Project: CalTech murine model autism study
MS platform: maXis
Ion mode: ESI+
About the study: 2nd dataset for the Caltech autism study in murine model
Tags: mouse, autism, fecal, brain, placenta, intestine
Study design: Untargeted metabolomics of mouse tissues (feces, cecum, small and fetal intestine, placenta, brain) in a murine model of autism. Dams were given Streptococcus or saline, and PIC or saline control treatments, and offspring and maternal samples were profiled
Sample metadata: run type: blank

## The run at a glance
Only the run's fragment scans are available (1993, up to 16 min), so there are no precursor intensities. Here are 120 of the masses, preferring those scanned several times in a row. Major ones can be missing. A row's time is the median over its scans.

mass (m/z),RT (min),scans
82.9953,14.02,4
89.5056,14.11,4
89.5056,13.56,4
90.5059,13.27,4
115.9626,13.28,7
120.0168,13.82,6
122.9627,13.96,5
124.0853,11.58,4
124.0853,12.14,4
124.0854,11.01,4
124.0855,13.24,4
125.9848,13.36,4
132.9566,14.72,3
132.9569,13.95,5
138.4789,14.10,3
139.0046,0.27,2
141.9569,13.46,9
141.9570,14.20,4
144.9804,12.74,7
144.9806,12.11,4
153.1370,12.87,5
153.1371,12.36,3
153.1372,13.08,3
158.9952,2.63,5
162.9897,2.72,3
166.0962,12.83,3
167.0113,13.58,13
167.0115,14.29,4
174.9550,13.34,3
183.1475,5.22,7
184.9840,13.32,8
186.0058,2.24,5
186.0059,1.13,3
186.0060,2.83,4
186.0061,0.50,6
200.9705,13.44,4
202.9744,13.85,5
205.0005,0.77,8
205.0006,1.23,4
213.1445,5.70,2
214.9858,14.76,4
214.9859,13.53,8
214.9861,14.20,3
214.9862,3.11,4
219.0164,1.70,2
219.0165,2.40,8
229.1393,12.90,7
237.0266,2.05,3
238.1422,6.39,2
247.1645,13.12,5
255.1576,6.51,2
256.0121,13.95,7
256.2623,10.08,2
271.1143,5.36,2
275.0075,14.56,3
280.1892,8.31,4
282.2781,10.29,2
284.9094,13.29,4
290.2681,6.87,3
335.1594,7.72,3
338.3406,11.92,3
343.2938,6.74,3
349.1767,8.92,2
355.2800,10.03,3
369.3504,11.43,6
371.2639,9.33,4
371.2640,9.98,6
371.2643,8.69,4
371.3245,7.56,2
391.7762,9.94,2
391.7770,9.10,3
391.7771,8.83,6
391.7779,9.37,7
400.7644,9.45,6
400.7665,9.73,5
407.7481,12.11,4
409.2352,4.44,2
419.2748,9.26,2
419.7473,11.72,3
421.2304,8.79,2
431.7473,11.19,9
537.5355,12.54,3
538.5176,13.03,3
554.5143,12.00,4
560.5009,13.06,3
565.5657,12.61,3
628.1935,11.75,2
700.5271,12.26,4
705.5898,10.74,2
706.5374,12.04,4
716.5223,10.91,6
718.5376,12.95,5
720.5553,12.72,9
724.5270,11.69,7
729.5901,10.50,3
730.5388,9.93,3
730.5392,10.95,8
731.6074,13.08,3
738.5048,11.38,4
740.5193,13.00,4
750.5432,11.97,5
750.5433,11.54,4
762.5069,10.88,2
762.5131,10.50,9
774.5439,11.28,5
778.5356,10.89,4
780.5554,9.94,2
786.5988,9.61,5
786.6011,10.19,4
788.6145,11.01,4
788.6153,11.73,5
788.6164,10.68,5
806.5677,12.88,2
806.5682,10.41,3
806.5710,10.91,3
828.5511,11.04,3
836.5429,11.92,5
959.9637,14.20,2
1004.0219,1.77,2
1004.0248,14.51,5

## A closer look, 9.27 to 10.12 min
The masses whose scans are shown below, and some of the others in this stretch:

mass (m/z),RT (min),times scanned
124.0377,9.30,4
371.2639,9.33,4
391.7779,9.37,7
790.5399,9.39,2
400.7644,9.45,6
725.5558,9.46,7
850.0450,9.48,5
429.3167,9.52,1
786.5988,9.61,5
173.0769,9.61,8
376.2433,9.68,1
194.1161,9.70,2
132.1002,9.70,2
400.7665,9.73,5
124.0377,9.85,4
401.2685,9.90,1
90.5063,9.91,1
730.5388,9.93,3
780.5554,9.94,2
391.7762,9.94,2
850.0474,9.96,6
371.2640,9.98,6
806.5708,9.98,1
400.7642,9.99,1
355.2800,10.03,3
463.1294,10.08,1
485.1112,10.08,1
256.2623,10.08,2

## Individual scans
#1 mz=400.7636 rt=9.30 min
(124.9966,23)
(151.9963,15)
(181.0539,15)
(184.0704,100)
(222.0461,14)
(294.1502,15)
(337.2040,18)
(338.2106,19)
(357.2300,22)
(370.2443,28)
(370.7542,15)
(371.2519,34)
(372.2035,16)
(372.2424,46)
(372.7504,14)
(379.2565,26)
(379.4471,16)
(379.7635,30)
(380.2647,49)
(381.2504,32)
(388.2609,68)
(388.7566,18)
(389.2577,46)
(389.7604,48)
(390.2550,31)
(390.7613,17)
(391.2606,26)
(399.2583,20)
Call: Neutral losses: CH2O to 370.7542. Formula: undetermined. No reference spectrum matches.

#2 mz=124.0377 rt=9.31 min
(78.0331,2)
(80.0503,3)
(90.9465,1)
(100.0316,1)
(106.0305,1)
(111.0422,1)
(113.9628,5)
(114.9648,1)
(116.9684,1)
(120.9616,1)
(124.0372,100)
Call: Neutral losses: CH2O2 to 78.0331. Formula: undetermined. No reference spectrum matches.

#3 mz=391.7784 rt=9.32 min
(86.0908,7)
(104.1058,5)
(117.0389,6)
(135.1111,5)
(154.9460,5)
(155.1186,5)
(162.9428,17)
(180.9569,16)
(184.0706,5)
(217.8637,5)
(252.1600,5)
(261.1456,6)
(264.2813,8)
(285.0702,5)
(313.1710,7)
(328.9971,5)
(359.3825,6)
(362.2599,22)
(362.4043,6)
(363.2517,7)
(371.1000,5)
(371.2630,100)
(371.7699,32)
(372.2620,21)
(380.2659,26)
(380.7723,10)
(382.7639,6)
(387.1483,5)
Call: Neutral losses: HF to 371.7699. Formula: undetermined. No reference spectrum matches.

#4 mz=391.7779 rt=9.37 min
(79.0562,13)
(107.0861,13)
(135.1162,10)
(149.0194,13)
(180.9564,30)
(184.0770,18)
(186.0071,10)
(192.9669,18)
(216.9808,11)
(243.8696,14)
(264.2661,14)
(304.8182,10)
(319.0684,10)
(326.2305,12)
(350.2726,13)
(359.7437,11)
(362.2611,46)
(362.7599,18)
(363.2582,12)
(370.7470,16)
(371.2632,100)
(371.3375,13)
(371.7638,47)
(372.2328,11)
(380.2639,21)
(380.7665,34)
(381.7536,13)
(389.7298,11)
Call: Formula: undetermined. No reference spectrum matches.

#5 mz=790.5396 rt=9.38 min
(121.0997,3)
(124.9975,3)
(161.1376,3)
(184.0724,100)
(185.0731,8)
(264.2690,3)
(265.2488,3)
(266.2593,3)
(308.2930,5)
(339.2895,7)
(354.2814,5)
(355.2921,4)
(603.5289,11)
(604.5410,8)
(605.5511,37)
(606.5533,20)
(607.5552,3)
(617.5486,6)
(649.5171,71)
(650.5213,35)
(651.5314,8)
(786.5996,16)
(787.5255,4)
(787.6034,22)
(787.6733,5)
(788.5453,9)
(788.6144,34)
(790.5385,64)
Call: Tentative composition C45H77NO8P+. Confidence 0.90. Likely class: Glycerophospholipids. This scan alone may not settle the call.
Annotated peaks: 184.0724: C5H15NO4P+ | 308.2930: C20H38NO+ | 339.2895: C21H39O3+ | 605.5511: C39H73O4+ | 617.5486: C40H73O4+ | 649.5171: C43H69O4+ | 651.5314: C43H71O4+ | 790.5385: precursor

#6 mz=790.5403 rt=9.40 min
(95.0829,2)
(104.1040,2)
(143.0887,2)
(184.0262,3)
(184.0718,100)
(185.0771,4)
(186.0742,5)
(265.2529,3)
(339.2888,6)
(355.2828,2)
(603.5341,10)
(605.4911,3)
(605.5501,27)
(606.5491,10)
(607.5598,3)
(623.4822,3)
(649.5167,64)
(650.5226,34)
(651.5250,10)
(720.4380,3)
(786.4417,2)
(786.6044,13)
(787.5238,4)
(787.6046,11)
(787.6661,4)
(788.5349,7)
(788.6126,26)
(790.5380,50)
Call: Tentative composition C45H77NO8P+. This scan alone may not settle the call. Confidence 0.88.
Annotated peaks: 184.0718: C5H15NO4P+ | 339.2888: C21H39O3+ | 603.5341: C39H71O4+ | 605.5501: C39H73O4+ | 649.5167: C43H69O4+ | 650.5226: C39H73NO4P+ | 790.5380: precursor

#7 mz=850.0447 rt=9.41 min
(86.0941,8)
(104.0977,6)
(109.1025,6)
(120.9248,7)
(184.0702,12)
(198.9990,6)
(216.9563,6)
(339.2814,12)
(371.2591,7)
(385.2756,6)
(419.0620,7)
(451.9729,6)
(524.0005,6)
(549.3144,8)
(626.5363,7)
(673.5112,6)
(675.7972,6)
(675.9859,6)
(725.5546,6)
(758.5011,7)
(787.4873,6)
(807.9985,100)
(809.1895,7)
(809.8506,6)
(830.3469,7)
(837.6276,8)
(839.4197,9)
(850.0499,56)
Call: Neutral losses: C3H6 to 807.9985. Formula: undetermined. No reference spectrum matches.

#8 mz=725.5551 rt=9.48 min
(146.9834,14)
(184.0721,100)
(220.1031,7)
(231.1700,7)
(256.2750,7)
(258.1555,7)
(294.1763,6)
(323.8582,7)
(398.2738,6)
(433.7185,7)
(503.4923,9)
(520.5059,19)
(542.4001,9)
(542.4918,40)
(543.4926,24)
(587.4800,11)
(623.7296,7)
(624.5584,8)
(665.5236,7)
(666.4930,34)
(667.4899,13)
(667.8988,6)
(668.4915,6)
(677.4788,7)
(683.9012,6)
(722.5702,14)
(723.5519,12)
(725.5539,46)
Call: A weak lead: SM 36:4;O2, C41H77N2O6P, [M+H]+. Confidence 0.58.
Annotated peaks: 146.9834: C4H4O4P+ | 184.0721: C5H15NO4P+ | 231.1700: C11H23N2O3+ | 520.5059: C34H66NO2+ | 542.4001: C30H57NO5P+ | 542.4918: C36H64NO2+ | 665.5236: C40H74O5P+ (CH4N2O lost)

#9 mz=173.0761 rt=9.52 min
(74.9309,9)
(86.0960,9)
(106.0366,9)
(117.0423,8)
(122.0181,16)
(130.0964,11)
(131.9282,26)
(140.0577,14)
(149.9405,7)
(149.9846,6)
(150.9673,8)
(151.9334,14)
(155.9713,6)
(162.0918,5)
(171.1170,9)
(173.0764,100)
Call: Formula: undetermined. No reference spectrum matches.

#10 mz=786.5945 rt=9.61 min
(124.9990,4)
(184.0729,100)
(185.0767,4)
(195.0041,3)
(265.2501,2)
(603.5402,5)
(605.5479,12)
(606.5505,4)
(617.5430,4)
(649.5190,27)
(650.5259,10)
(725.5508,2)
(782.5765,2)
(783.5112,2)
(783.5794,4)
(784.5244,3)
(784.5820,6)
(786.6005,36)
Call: Tentative composition C44H85NO8P+. Confidence 0.65.
Annotated peaks: 124.9990: C2H6O4P+ | 184.0729: C5H15NO4P+ | 605.5479: C39H73O4+ | 650.5259: C39H73NO4P+ | 786.6005: precursor

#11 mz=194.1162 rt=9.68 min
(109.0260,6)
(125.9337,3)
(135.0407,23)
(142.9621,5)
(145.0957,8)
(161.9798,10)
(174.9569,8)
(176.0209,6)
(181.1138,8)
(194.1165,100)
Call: Tentative composition C11H16NO2+. This scan alone may not settle the call.

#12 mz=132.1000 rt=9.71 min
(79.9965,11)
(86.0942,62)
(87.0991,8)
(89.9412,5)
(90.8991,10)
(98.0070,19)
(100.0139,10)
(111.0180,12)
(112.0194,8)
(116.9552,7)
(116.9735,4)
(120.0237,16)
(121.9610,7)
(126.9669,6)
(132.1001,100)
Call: Neutral losses: CH2O2 to 86.0942. Formula: undetermined. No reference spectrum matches.

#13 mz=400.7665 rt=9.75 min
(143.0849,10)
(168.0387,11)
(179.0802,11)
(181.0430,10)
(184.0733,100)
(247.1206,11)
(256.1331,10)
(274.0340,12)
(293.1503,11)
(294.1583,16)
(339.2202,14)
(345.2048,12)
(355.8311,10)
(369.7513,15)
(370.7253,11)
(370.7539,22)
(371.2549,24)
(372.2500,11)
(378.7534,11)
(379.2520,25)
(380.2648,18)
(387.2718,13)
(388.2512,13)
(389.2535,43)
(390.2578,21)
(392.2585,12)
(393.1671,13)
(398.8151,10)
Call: Neutral losses: CH2O to 370.7539. Formula: undetermined. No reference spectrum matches.

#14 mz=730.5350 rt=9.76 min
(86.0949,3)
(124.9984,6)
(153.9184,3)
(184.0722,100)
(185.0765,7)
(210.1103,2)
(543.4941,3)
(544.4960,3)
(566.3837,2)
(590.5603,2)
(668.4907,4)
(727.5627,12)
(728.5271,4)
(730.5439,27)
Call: Lipid: PC 32:2 (C40H76NO8P, [M+H]+).
Annotated peaks: 124.9984: C2H6O4P+ | 184.0722: C5H15NO4P+ | 730.5439: precursor

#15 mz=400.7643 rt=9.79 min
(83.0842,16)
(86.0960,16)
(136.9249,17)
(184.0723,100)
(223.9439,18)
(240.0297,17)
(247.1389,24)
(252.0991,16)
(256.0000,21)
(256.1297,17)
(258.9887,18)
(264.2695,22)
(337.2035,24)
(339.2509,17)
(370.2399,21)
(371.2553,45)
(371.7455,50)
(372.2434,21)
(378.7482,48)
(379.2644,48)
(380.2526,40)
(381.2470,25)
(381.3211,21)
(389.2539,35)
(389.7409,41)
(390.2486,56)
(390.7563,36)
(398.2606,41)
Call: Formula: undetermined. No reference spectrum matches.

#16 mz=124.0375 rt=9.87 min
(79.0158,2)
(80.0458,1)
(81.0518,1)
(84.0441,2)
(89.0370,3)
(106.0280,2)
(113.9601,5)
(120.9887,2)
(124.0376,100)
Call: Neutral losses: H2O to 106.0280, CH3NO to 79.0158. Formula: undetermined. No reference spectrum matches.

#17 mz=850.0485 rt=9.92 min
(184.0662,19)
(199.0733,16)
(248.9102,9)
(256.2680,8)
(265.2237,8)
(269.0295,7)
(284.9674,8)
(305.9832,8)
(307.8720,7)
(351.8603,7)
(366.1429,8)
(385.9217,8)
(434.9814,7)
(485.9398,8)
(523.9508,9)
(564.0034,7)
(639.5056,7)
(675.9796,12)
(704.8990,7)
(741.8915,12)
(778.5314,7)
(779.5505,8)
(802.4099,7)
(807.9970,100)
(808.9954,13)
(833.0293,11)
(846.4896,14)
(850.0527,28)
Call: Neutral losses: C3H6 to 807.9970. Formula: undetermined. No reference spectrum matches.

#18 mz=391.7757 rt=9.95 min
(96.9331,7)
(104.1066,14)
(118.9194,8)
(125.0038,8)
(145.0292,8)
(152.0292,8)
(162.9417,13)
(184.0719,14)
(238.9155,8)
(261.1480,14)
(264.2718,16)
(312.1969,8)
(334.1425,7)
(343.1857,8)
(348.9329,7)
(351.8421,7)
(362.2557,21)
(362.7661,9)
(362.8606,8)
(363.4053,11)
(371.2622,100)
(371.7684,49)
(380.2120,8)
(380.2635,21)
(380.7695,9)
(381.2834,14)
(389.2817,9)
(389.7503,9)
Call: Neutral losses: HF to 371.7684. Formula: undetermined. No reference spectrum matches.

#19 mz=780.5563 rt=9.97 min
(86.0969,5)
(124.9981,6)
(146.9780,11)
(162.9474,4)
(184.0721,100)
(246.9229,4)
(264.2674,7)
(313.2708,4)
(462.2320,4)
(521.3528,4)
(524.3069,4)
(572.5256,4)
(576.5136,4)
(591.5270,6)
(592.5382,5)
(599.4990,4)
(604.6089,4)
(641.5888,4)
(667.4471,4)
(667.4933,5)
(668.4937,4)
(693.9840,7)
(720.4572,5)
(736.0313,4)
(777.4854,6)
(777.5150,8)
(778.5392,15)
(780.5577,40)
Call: Likely formula C44H78NO8P ([M+H]+, ion C44H79NO8P+). Confidence 0.95. Likely class: Glycerophospholipids.
Annotated peaks: 86.0969: C5H12N+ | 184.0721: C5H15NO4P+ | 264.2674: C18H34N+ | 572.5256: C34H70NO5+ | 641.5888: C43H77O3+ | 780.5577: precursor

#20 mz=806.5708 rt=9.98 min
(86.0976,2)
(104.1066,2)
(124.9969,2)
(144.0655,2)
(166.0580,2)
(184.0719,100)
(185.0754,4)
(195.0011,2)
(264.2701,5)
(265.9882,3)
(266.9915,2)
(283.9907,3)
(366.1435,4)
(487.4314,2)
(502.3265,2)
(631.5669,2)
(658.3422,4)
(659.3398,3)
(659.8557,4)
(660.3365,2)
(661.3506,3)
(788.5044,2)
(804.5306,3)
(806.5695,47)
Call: PC 38:6, C46H80NO8P, [M+H]+; phosphatidylcholine by its class-specific fragments.
Annotated peaks: 184.0719: C5H15NO4P+ | 264.2701: C18H34N+ | 806.5695: precursor

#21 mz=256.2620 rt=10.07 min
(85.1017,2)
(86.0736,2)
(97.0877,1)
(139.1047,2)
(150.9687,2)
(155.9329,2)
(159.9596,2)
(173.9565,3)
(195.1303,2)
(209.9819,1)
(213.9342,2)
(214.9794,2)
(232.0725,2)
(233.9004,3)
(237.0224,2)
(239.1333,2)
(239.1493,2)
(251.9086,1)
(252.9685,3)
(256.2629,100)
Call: Tentative composition C16H34NO+. This scan alone may not settle the call.

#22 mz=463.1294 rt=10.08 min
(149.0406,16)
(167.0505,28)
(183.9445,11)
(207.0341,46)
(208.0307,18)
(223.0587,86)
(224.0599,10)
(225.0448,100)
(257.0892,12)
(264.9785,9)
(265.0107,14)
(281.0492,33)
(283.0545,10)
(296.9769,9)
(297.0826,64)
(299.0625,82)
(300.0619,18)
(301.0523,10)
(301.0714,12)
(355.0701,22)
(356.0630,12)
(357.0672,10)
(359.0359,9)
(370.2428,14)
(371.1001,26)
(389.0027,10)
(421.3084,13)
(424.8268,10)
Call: Formula: undetermined. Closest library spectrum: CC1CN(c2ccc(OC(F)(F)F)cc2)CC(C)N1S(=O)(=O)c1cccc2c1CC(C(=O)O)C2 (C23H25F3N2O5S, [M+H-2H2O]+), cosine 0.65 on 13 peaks; too weak to name it.

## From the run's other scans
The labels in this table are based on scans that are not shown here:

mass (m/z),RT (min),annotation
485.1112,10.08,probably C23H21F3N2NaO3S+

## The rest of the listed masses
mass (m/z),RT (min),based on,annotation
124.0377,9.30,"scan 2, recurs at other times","unassigned (perhaps background, or a peak's tail)"
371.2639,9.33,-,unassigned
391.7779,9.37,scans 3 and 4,unassigned
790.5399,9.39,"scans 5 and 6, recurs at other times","tentatively C45H77NO8P+ (perhaps background, or a peak's tail)"
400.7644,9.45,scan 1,unassigned
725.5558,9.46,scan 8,"tentatively SM 36:4;O2, C41H77N2O6P [M+H]+"
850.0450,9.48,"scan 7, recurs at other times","unassigned (perhaps background, or a peak's tail)"
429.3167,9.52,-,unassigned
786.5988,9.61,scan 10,tentatively C44H85NO8P+
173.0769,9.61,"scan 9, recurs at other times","unassigned (perhaps background, or a peak's tail)"
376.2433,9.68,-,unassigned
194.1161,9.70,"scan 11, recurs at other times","tentatively C11H16NO2+ (perhaps background, or a peak's tail)"
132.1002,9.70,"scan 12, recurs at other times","unassigned (perhaps background, or a peak's tail)"
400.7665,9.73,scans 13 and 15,unassigned
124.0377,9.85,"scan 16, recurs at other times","unassigned (perhaps background, or a peak's tail)"
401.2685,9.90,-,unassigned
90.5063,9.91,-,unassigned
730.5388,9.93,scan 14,"PC 32:2, C40H76NO8P [M+H]+"
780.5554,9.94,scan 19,probably C44H78NO8P [M+H]+
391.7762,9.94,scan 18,unassigned
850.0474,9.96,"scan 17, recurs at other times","unassigned (perhaps background, or a peak's tail)"
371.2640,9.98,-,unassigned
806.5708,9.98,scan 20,"PC 38:6, C46H80NO8P [M+H]+"
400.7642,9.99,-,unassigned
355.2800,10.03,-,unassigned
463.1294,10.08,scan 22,unassigned
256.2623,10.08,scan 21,tentatively C16H34NO+